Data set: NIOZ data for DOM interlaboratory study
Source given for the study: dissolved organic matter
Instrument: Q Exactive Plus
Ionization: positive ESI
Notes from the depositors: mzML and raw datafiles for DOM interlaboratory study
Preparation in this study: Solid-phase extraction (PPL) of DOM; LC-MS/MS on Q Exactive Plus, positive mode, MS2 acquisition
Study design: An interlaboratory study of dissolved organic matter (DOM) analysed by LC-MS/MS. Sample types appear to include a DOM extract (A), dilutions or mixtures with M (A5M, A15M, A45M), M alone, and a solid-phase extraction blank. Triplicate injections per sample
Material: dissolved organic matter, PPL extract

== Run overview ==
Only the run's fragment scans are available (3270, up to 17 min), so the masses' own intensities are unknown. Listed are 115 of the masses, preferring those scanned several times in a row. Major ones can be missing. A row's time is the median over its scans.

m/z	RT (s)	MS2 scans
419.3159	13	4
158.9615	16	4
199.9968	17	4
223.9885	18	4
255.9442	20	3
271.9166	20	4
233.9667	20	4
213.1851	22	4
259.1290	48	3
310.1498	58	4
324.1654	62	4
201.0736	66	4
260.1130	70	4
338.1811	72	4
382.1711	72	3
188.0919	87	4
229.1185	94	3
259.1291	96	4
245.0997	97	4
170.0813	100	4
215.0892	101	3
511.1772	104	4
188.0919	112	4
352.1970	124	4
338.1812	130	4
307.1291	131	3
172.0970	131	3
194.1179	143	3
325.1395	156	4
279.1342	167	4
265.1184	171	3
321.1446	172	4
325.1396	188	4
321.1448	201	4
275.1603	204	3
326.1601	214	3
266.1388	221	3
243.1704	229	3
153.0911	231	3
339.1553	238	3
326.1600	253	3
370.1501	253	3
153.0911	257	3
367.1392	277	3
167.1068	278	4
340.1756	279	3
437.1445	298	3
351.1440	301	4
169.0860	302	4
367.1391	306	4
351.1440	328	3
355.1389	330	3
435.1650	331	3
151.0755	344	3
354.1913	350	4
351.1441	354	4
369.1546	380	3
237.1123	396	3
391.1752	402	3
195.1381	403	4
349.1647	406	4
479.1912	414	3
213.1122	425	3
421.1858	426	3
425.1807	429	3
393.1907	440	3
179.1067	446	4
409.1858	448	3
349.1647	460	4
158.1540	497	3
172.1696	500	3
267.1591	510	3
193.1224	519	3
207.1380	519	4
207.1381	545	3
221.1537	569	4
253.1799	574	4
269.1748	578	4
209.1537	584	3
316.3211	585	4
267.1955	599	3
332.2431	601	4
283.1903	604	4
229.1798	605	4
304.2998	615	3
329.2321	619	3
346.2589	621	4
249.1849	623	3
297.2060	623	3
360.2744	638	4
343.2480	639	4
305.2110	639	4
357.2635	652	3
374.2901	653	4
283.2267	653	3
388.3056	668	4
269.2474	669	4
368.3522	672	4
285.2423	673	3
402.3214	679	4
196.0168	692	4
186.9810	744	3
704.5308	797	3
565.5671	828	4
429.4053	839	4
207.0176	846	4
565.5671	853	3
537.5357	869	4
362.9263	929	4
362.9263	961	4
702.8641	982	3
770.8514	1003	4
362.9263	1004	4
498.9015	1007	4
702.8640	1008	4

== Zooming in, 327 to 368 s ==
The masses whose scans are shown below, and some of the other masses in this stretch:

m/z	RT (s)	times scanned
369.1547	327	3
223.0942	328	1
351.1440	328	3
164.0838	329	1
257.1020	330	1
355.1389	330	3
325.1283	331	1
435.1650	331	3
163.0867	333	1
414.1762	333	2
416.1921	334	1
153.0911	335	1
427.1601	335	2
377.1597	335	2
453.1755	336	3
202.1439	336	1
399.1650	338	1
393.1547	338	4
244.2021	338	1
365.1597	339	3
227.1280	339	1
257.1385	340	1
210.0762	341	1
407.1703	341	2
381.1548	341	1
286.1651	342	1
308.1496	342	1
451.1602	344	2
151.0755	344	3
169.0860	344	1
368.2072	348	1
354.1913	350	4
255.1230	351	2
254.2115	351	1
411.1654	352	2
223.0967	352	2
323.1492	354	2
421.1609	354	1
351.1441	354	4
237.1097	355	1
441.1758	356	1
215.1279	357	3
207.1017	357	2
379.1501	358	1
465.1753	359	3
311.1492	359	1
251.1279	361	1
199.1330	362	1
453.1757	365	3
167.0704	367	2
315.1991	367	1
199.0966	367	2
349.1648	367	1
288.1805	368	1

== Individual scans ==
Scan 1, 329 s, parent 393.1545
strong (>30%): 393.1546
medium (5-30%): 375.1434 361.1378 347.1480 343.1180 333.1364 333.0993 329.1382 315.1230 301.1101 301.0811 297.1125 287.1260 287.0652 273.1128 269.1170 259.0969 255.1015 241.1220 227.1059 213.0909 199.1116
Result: Likely formula C20H24O8 ([M+H]+, ion C20H25O8+).
Annotated peaks:
  199.1116 C14H15O+ (loss of C6H10O7)
  213.0909 C14H13O2+ (loss of C6H12O6)
  255.1015 C16H15O3+ (loss of C4H10O5)
  259.0969 C15H15O4+ (loss of C5H10O4)
  269.1170 C17H17O3+ (loss of C3H8O5)
  273.1128 C16H17O4+ (loss of C4H8O4)
  297.1125 C18H17O4+
  315.1230 C18H19O5+ (loss of C2H6O3)
  343.1180 C19H19O6+
  393.1546 C20H25O8+ (precursor)

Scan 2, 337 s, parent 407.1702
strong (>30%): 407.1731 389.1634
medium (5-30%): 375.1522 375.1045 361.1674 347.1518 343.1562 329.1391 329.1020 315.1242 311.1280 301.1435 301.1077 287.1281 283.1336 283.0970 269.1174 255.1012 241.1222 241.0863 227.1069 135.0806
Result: Ion formula C21H27O8+; adduct and structure open.
Annotated peaks:
  135.0806 C9H11O+
  227.1069 C15H15O2+ (loss of C6H12O6)
  241.0863 C15H13O3+ (loss of C6H14O5)
  241.1222 C16H17O2+ (loss of C5H10O6)
  269.1174 C17H17O3+ (loss of C4H10O5)
  283.1336 C18H19O3+ (loss of C3H8O5)
  287.1281 C17H19O4+ (loss of C4H8O4)
  301.1077 C17H17O5+ (loss of C4H10O3)
  301.1435 C18H21O4+ (loss of C3H6O4)
  311.1280 C19H19O4+
  315.1242 C18H19O5+ (loss of C3H8O3)
  329.1020 C18H17O6+
  329.1391 C19H21O5+ (loss of C2H6O3)
  407.1731 C21H27O8+ (precursor)

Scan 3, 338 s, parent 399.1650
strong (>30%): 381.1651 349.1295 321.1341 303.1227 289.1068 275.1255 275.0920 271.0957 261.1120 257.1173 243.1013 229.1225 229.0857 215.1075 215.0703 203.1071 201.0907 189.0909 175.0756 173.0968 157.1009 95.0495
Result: Ion formula probably C19H27O9+.
Annotated peaks:
  95.0495 C6H7O+
  157.1009 C12H13+
  173.0968 C12H13O+
  175.0756 C11H11O2+
  189.0909 C12H13O2+
  201.0907 C13H13O2+ (loss of C6H14O7)
  203.1071 C13H15O2+ (loss of C6H12O7)
  215.0703 C13H11O3+
  215.1075 C14H15O2+ (loss of C5H12O7)
  229.1225 C15H17O2+ (loss of C4H10O7)
  257.1173 C16H17O3+
  261.1120 C15H17O4+ (loss of C4H10O5)
  303.1227 C17H19O5+
  321.1341 C17H21O6+ (loss of C2H6O3)
  349.1295 C18H21O7+

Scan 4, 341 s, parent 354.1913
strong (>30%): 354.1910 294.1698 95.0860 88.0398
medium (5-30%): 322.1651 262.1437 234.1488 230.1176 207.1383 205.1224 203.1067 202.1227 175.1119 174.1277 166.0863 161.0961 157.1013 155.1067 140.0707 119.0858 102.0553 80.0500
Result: Likely formula C18H27NO6 ([M+H]+, ion C18H28NO6+).
Possible structures for C18H27NO6 [M+H]+ (probability):
  COC(=O)CC1C(C(C)=CC=CC(C)C(=O)OC)CNC1C(=O)OC (in silico) 0.14
  something else 0.86
Annotated peaks:
  80.0500 C5H6N+
  88.0398 C3H6NO2+
  95.0860 C7H11+
  102.0553 C4H8NO2+
  119.0858 C9H11+
  140.0707 C7H10NO2+
  155.1067 C9H15O2+ (loss of C9H13NO4)
  157.1013 C12H13+ (loss of C6H15NO6)
  161.0961 C11H13O+ (loss of C7H15NO5)
  166.0863 C9H12NO2+ (loss of C9H16O4)
  174.1277 C12H16N+ (loss of C6H12O6)
  175.1119 C12H15O+ (loss of C6H13NO5)
  202.1227 C13H16NO+ (loss of C5H12O5)
  203.1067 C13H15O2+ (loss of C5H13NO4)
  205.1224 C13H17O2+ (loss of C5H11NO4)
  207.1383 C13H19O2+ (loss of C5H9NO4)
  234.1488 C14H20NO2+ (loss of C4H8O4)
  262.1437 C15H20NO3+ (loss of C3H8O3)
  322.1651 C17H24NO5+ (loss of CH4O)
  354.1910 C18H28NO6+ (precursor)

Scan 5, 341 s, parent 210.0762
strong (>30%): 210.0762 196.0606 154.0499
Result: Likely formula C10H11NO4 ([M+H]+, ion C10H12NO4+).
Annotated peaks:
  154.0499 C7H8NO3+ (loss of C3H4O)
  196.0606 C9H10NO4+ (loss of CH2)
  210.0762 C10H12NO4+ (precursor)

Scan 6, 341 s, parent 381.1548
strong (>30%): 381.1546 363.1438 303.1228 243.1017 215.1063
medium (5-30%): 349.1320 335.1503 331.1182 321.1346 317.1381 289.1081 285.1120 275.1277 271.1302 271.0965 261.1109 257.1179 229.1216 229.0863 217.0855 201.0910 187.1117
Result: Likely formula C19H24O8 ([M+H]+, ion C19H25O8+).
Annotated peaks:
  187.1117 C13H15O+ (loss of C6H10O7)
  201.0910 C13H13O2+ (loss of C6H12O6)
  229.0863 C14H13O3+ (loss of C5H12O5)
  243.1017 C15H15O3+ (loss of C4H10O5)
  257.1179 C16H17O3+ (loss of C3H8O5)
  271.0965 C16H15O4+
  275.1277 C16H19O4+ (loss of C3H6O4)
  285.1120 C17H17O4+
  289.1081 C16H17O5+ (loss of C3H8O3)
  303.1228 C17H19O5+ (loss of C2H6O3)
  321.1346 C17H21O6+ (loss of C2H4O2)
  331.1182 C18H19O6+
  335.1503 C18H23O6+ (loss of CH2O2)
  363.1438 C19H23O7+ (loss of H2O)
  381.1546 C19H25O8+ (precursor)

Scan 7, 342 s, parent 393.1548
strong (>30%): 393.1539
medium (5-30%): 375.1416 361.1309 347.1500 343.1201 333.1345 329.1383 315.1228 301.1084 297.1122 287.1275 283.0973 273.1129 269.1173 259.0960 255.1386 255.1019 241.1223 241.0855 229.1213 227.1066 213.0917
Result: Likely formula C20H24O8 ([M+H]+, ion C20H25O8+).
Annotated peaks:
  213.0917 C14H13O2+ (loss of C6H12O6)
  227.1066 C15H15O2+ (loss of C5H10O6)
  241.1223 C16H17O2+ (loss of C4H8O6)
  255.1019 C16H15O3+ (loss of C4H10O5)
  255.1386 C17H19O2+ (loss of C3H6O6)
  269.1173 C17H17O3+ (loss of C3H8O5)
  273.1129 C16H17O4+ (loss of C4H8O4)
  283.0973 C17H15O4+
  297.1122 C18H17O4+
  301.1084 C17H17O5+ (loss of C3H8O3)
  315.1228 C18H19O5+ (loss of C2H6O3)
  329.1383 C19H21O5+ (loss of CH2O2 + H2O)
  333.1345 C18H21O6+ (loss of C2H4O2)
  347.1500 C19H23O6+ (loss of CH2O2)
  393.1539 C20H25O8+ (precursor)

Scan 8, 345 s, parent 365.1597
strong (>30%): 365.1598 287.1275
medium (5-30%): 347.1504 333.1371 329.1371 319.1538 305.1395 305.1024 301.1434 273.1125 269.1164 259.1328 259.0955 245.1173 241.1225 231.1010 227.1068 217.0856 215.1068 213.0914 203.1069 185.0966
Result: Likely formula C19H24O7 ([M+H]+, ion C19H25O7+).
Annotated peaks:
  185.0966 C13H13O+ (loss of C6H12O6)
  203.1069 C13H15O2+ (loss of C6H10O5)
  213.0914 C14H13O2+ (loss of C5H12O5)
  215.1068 C14H15O2+ (loss of C5H10O5)
  217.0856 C13H13O3+ (loss of C6H12O4)
  227.1068 C15H15O2+ (loss of C4H10O5)
  241.1225 C16H17O2+ (loss of C3H8O5)
  245.1173 C15H17O3+ (loss of C4H8O4)
  259.1328 C16H19O3+ (loss of C3H6O4)
  273.1125 C16H17O4+ (loss of C3H8O3)
  301.1434 C18H21O4+ (loss of CH2O2 + H2O)
  305.1024 C16H17O6+ (loss of C3H8O)
  305.1395 C17H21O5+ (loss of C2H4O2)
  347.1504 C19H23O6+ (loss of H2O)
  365.1598 C19H25O7+ (precursor)

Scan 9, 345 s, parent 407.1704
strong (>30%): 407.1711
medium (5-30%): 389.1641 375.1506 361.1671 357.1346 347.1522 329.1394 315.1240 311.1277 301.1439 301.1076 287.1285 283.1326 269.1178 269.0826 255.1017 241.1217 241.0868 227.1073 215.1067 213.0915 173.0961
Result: Likely formula C21H26O8 ([M+H]+, ion C21H27O8+).
Annotated peaks:
  173.0961 C12H13O+
  213.0915 C14H13O2+ (loss of C7H14O6)
  215.1067 C14H15O2+ (loss of C7H12O6)
  227.1073 C15H15O2+ (loss of C6H12O6)
  241.0868 C15H13O3+ (loss of C6H14O5)
  255.1017 C16H15O3+ (loss of C5H12O5)
  269.1178 C17H17O3+ (loss of C4H10O5)
  287.1285 C17H19O4+ (loss of C4H8O4)
  301.1076 C17H17O5+ (loss of C4H10O3)
  301.1439 C18H21O4+ (loss of C3H6O4)
  311.1277 C19H19O4+
  315.1240 C18H19O5+ (loss of C3H8O3)
  329.1394 C19H21O5+ (loss of C2H6O3)
  357.1346 C20H21O6+
  407.1711 C21H27O8+ (precursor)

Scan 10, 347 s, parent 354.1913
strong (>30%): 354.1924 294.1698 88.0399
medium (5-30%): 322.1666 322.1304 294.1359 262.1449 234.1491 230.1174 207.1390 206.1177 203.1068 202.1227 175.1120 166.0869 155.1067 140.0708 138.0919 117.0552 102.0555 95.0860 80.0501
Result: Likely formula C18H27NO6 ([M+H]+, ion C18H28NO6+).
Possible structures for C18H27NO6 [M+H]+ (probability):
  COC(=O)CC1C(C(C)=CC=CC(C)C(=O)OC)CNC1C(=O)OC (in silico) 0.14
  something else 0.86
Annotated peaks:
  80.0501 C5H6N+
  88.0399 C3H6NO2+
  95.0860 C7H11+
  102.0555 C4H8NO2+
  117.0552 C5H9O3+
  138.0919 C8H12NO+
  140.0708 C7H10NO2+
  155.1067 C9H15O2+ (loss of C9H13NO4)
  166.0869 C9H12NO2+ (loss of C9H16O4)
  175.1120 C12H15O+ (loss of C6H13NO5)
  202.1227 C13H16NO+ (loss of C5H12O5)
  203.1068 C13H15O2+ (loss of C5H13NO4)
  206.1177 C12H16NO2+ (loss of C6H12O4)
  207.1390 C13H19O2+ (loss of C5H9NO4)
  234.1491 C14H20NO2+ (loss of C4H8O4)
  262.1449 C15H20NO3+ (loss of C3H8O3)
  322.1666 C17H24NO5+ (loss of CH4O)
  354.1924 C18H28NO6+ (precursor)

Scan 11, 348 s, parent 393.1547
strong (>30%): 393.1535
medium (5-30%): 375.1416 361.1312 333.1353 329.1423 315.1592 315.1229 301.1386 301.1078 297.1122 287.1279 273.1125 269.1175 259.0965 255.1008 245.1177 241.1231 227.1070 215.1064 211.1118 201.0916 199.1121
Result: Likely formula C20H24O8 ([M+H]+, ion C20H25O8+).
Annotated peaks:
  199.1121 C14H15O+ (loss of C6H10O7)
  201.0916 C13H13O2+ (loss of C7H12O6)
  211.1118 C15H15O+ (loss of C5H10O7)
  215.1064 C14H15O2+ (loss of C6H10O6)
  227.1070 C15H15O2+ (loss of C5H10O6)
  241.1231 C16H17O2+ (loss of C4H8O6)
  245.1177 C15H17O3+ (loss of C5H8O5)
  259.0965 C15H15O4+ (loss of C5H10O4)
  269.1175 C17H17O3+ (loss of C3H8O5)
  273.1125 C16H17O4+ (loss of C4H8O4)
  287.1279 C17H19O4+ (loss of C3H6O4)
  297.1122 C18H17O4+
  301.1078 C17H17O5+ (loss of C3H8O3)
  315.1229 C18H19O5+ (loss of C2H6O3)
  315.1592 C19H23O4+ (loss of CH2O4)
  393.1535 C20H25O8+ (precursor)

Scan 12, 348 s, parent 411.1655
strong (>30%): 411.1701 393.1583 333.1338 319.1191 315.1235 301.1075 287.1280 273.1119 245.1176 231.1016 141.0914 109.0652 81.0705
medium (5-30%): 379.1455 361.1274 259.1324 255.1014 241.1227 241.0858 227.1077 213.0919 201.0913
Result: Likely formula C20H26O9 ([M+H]+, ion C20H27O9+).
Possible structures for C20H26O9 [M+H]+ (probability):
  COC(=O)C(C)C1OC(=O)C=C2C1C(O)C1OC(=O)C3(C)CC(O)C(O)C2(C)C13 (in silico) 0.07
  COC(=O)C(C)C1OC(=O)CC2C1C(O)C1OC(=O)C3(C)C(O)C4OC4C2(C)C13 (in silico) 0.03
  something else 0.90
Annotated peaks:
  81.0705 C6H9+
  109.0652 C7H9O+
  141.0914 C8H13O2+
  201.0913 C13H13O2+
  213.0919 C14H13O2+ (loss of C6H14O7)
  227.1077 C15H15O2+ (loss of C5H12O7)
  231.1016 C14H15O3+ (loss of C6H12O6)
  241.1227 C16H17O2+ (loss of C4H10O7)
  245.1176 C15H17O3+ (loss of C5H10O6)
  287.1280 C17H19O4+ (loss of C3H8O5)
  301.1075 C17H17O5+
  315.1235 C18H19O5+
  319.1191 C17H19O6+ (loss of C3H8O3)
  333.1338 C18H21O6+ (loss of C2H6O3)
  411.1701 C20H27O9+ (precursor)

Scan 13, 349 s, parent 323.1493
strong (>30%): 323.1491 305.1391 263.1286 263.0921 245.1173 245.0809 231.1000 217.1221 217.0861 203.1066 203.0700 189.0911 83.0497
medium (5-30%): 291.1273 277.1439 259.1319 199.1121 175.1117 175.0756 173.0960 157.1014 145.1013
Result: Likely formula C17H22O6 ([M+H]+, ion C17H23O6+).
Annotated peaks:
  83.0497 C5H7O+
  145.1013 C11H13+ (loss of C6H10O6)
  157.1014 C12H13+ (loss of C5H10O6)
  173.0960 C12H13O+ (loss of C5H10O5)
  175.0756 C11H11O2+ (loss of C6H12O4)
  175.1117 C12H15O+ (loss of C5H8O5)
  189.0911 C12H13O2+ (loss of C5H10O4)
  199.1121 C14H15O+ (loss of C3H8O5)
  203.0700 C12H11O3+ (loss of C5H12O3)
  203.1066 C13H15O2+ (loss of C4H8O4)
  217.0861 C13H13O3+ (loss of C4H10O3)
  217.1221 C14H17O2+ (loss of C3H6O4)
  245.0809 C14H13O4+
  245.1173 C15H17O3+ (loss of C2H6O3)
  263.0921 C14H15O5+ (loss of C3H8O)
  263.1286 C15H19O4+ (loss of C2H4O2)
  277.1439 C16H21O4+ (loss of CH2O2)
  305.1391 C17H21O5+ (loss of H2O)
  323.1491 C17H23O6+ (precursor)

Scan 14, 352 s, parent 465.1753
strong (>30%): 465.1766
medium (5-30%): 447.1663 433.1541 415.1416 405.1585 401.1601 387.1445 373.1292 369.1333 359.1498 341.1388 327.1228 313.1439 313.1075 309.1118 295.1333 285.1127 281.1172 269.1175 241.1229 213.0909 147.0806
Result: Likely formula C23H28O10 ([M+H]+, ion C23H29O10+).
Annotated peaks:
  147.0806 C10H11O+
  213.0909 C14H13O2+
  241.1229 C16H17O2+
  269.1175 C17H17O3+ (loss of C6H12O7)
  281.1172 C18H17O3+ (loss of C5H12O7)
  285.1127 C17H17O4+ (loss of C6H12O6)
  295.1333 C19H19O3+ (loss of C4H10O7)
  313.1075 C18H17O5+ (loss of C5H12O5)
  313.1439 C19H21O4+ (loss of C4H8O6)
  327.1228 C19H19O5+ (loss of C4H10O5)
  341.1388 C20H21O5+ (loss of C3H8O5)
  359.1498 C20H23O6+ (loss of C3H6O4)
  369.1333 C21H21O6+
  373.1292 C20H21O7+ (loss of C3H8O3)
  387.1445 C21H23O7+ (loss of C2H6O3)
  401.1601 C22H25O7+ (loss of CH2O2 + H2O)
  447.1663 C23H27O9+ (loss of H2O)
  465.1766 C23H29O10+ (precursor)

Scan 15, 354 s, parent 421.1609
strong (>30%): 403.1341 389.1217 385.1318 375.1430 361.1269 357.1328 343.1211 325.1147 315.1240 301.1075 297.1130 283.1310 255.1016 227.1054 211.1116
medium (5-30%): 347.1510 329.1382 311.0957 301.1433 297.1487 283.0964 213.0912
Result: Unassigned.

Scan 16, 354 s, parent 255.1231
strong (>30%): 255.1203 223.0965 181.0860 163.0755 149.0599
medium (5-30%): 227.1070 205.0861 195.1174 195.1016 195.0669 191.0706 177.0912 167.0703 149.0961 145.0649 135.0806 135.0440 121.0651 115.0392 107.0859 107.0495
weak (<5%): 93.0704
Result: Likely formula C13H18O5 ([M+H]+, ion C13H19O5+).
Annotated peaks:
  93.0704 C7H9+ (loss of C6H10O5)
  107.0495 C7H7O+ (loss of C6H12O4)
  107.0859 C8H11+ (loss of C5H8O5)
  115.0392 C5H7O3+ (loss of C8H12O2)
  121.0651 C8H9O+ (loss of C5H10O4)
  135.0440 C8H7O2+ (loss of C5H12O3)
  135.0806 C9H11O+ (loss of C4H8O4)
  145.0649 C10H9O+
  149.0599 C9H9O2+ (loss of C4H10O3)
  149.0961 C10H13O+ (loss of C3H6O4)
  163.0755 C10H11O2+ (loss of C3H8O3)
  167.0703 C9H11O3+ (loss of C4H8O2)
  177.0912 C11H13O2+ (loss of C2H6O3)
  181.0860 C10H13O3+ (loss of C3H6O2)
  191.0706 C11H11O3+
  195.1016 C11H15O3+ (loss of C2H4O2)
  205.0861 C12H13O3+
  223.0965 C12H15O4+ (loss of CH4O)

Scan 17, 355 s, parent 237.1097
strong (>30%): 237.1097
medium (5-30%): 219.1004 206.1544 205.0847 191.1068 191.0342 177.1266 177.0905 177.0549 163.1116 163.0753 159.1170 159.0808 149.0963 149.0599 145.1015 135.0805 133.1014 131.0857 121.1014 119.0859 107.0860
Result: Ion formula C11H18NaO4+; adduct and structure open. This ion alone may not settle the call.
Annotated peaks:
  107.0860 C8H11+ (loss of C3H7NaO4)
  119.0859 C9H11+
  121.1014 C9H13+ (loss of C2H5NaO4)
  131.0857 C10H11+
  133.1014 C10H13+
  135.0805 C9H11O+
  145.1015 C11H13+
  149.0599 C9H9O2+
  149.0963 C10H13O+
  159.0808 C11H11O+
  163.0753 C10H11O2+
  163.1116 C11H15O+
  205.0847 C10H14NaO3+ (loss of CH4O)
  219.1004 C11H16NaO3+ (loss of H2O)
  237.1097 C11H18NaO4+ (precursor)

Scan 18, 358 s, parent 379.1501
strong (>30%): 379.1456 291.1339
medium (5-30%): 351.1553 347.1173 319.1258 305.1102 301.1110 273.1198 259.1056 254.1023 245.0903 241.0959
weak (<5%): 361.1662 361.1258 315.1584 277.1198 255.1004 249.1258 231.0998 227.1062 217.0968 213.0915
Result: Precursor loses CO to 351.1553.

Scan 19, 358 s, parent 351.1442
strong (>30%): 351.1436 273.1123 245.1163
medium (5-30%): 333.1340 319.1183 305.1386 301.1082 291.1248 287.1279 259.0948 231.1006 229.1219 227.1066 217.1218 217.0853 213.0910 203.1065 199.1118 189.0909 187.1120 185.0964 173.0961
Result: Likely formula C18H22O7 ([M+H]+, ion C18H23O7+).
Annotated peaks:
  173.0961 C12H13O+ (loss of C6H10O6)
  185.0964 C13H13O+ (loss of C5H10O6)
  187.1120 C13H15O+ (loss of C5H8O6)
  189.0909 C12H13O2+ (loss of C6H10O5)
  199.1118 C14H15O+ (loss of C4H8O6)
  203.1065 C13H15O2+ (loss of C5H8O5)
  213.0910 C14H13O2+ (loss of C4H10O5)
  227.1066 C15H15O2+ (loss of C3H8O5)
  273.1123 C16H17O4+ (loss of C2H6O3)
  287.1279 C17H19O4+ (loss of CH2O2 + H2O)
  301.1082 C17H17O5+
  305.1386 C17H21O5+ (loss of CH2O2)
  319.1183 C17H19O6+ (loss of CH4O)
  333.1340 C18H21O6+ (loss of H2O)
  351.1436 C18H23O7+ (precursor)

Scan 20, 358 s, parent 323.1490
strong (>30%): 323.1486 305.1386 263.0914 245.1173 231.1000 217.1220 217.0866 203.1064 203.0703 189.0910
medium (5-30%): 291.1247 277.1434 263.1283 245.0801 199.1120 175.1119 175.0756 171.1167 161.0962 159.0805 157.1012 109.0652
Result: Likely formula C17H22O6 ([M+H]+, ion C17H23O6+).
Annotated peaks:
  109.0652 C7H9O+
  157.1012 C12H13+ (loss of C5H10O6)
  159.0805 C11H11O+ (loss of C6H12O5)
  161.0962 C11H13O+ (loss of C6H10O5)
  171.1167 C13H15+ (loss of C4H8O6)
  175.0756 C11H11O2+ (loss of C6H12O4)
  175.1119 C12H15O+ (loss of C5H8O5)
  189.0910 C12H13O2+ (loss of C5H10O4)
  199.1120 C14H15O+ (loss of C3H8O5)
  203.0703 C12H11O3+ (loss of C5H12O3)
  203.1064 C13H15O2+ (loss of C4H8O4)
  217.0866 C13H13O3+ (loss of C4H10O3)
  217.1220 C14H17O2+ (loss of C3H6O4)
  245.1173 C15H17O3+ (loss of C2H6O3)
  263.0914 C14H15O5+ (loss of C3H8O)
  263.1283 C15H19O4+ (loss of C2H4O2)
  277.1434 C16H21O4+ (loss of CH2O2)
  305.1386 C17H21O5+ (loss of H2O)
  323.1486 C17H23O6+ (precursor)

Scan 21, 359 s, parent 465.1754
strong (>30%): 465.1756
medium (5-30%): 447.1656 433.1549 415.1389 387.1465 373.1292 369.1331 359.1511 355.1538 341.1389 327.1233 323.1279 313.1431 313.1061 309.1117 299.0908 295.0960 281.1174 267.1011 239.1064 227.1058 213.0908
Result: Ion formula probably C23H29O10+.
Annotated peaks:
  213.0908 C14H13O2+
  239.1064 C16H15O2+
  281.1174 C18H17O3+ (loss of C5H12O7)
  323.1279 C20H19O4+
  327.1233 C19H19O5+ (loss of C4H10O5)
  341.1389 C20H21O5+ (loss of C3H8O5)
  359.1511 C20H23O6+ (loss of C3H6O4)
  373.1292 C20H21O7+ (loss of C3H8O3)
  415.1389 C22H23O8+
  447.1656 C23H27O9+ (loss of H2O)
  465.1756 C23H29O10+ (precursor)

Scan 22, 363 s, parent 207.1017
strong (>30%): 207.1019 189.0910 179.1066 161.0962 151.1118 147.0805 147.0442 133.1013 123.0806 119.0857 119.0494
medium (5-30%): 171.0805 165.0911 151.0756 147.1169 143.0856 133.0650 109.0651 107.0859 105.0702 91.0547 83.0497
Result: Ion formula C12H15O3+; adduct and structure open.
Annotated peaks:
  83.0497 C5H7O+ (loss of C7H8O2)
  91.0547 C7H7+ (loss of C5H8O3)
  105.0702 C8H9+ (loss of C4H6O3)
  107.0859 C8H11+ (loss of C4H4O3)
  109.0651 C7H9O+ (loss of C5H6O2)
  119.0494 C8H7O+ (loss of C4H8O2)
  119.0857 C9H11+ (loss of C3H4O3)
  123.0806 C8H11O+ (loss of C4H4O2)
  133.0650 C9H9O+ (loss of C3H6O2)
  133.1013 C10H13+ (loss of C2H2O3)
  143.0856 C11H11+ (loss of CH2O2 + H2O)
  147.0442 C9H7O2+ (loss of C3H8O)
  147.0805 C10H11O+ (loss of C2H4O2)
  151.0756 C9H11O2+ (loss of C3H4O)
  151.1118 C10H15O+ (loss of C2O2)
  161.0962 C11H13O+ (loss of CH2O2)
  165.0911 C10H13O2+ (loss of C2H2O)
  171.0805 C12H11O+ (loss of 2 H2O)
  179.1066 C11H15O2+ (loss of CO)
  189.0910 C12H13O2+ (loss of H2O)
  207.1019 C12H15O3+ (precursor)

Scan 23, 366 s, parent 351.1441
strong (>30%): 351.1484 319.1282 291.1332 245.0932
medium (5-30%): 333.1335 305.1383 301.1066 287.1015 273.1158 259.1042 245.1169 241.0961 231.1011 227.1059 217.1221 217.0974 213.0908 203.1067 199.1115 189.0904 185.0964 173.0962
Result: Precursor loses H2O to 333.1335. Low-mass fragments fit 173.0962 C12H13O+.

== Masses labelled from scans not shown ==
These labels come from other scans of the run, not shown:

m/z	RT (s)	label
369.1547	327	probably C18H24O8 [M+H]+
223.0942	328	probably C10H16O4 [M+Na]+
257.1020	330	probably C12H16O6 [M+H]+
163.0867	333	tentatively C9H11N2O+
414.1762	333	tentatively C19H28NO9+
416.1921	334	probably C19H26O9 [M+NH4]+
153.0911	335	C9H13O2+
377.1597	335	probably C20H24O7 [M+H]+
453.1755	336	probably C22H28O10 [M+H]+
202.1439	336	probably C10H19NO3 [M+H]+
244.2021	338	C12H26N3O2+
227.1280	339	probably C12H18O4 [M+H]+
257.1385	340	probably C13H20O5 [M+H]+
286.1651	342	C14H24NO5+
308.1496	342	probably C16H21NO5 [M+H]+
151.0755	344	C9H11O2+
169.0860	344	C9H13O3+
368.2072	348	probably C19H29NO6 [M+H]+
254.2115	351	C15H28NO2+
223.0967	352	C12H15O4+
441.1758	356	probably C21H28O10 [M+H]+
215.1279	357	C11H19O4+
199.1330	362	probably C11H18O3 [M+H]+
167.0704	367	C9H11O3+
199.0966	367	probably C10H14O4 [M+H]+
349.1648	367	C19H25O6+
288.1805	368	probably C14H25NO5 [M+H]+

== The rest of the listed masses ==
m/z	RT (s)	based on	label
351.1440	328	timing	probably [M+H-H2O]+ of the molecule that gives 369.1547 (C18H24O8)
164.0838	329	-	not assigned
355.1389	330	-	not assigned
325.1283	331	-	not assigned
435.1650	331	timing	probably [M+H-H2O]+ of the molecule that gives 453.1755 (C22H28O10)
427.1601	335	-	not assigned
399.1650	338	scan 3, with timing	probably [M+H]+ of the molecule that gives 416.1921 (C19H26O9)
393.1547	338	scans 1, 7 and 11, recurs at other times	probably C20H24O8 [M+H]+ (perhaps background, or a peak's tail)
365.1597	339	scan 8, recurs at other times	probably C19H24O7 [M+H]+ (perhaps background, or a peak's tail)
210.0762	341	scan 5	probably C10H11NO4 [M+H]+
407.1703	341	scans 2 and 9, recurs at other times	probably C21H26O8 [M+H]+ (perhaps background, or a peak's tail)
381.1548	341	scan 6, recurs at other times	probably C19H24O8 [M+H]+ (perhaps background, or a peak's tail)
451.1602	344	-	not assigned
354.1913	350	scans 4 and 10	probably C18H27NO6 [M+H]+
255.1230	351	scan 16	probably C13H18O5 [M+H]+
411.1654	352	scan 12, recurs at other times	probably C20H26O9 [M+H]+ (perhaps background, or a peak's tail)
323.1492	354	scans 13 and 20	probably C17H22O6 [M+H]+
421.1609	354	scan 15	not assigned
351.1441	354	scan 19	probably C18H22O7 [M+H]+
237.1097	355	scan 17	probably C11H18NaO4+
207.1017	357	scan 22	C12H15O3+
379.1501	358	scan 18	not assigned
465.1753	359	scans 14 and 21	probably C23H28O10 [M+H]+
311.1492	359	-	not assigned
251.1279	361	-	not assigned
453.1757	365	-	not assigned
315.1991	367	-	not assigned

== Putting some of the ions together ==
- At 327 s, 2 masses probably come from one molecule, C18H24O8: 369.1547 [M+H]+ and 351.1440 [M+H-H2O]+.
- At 334 s, 2 masses probably come from one molecule, C19H26O9: 416.1921 [M+NH4]+ and 399.1650 [M+H]+.
- At 336 s, 2 masses probably come from one molecule, C22H28O10: 453.1755 [M+H]+ and 435.1650 [M+H-H2O]+.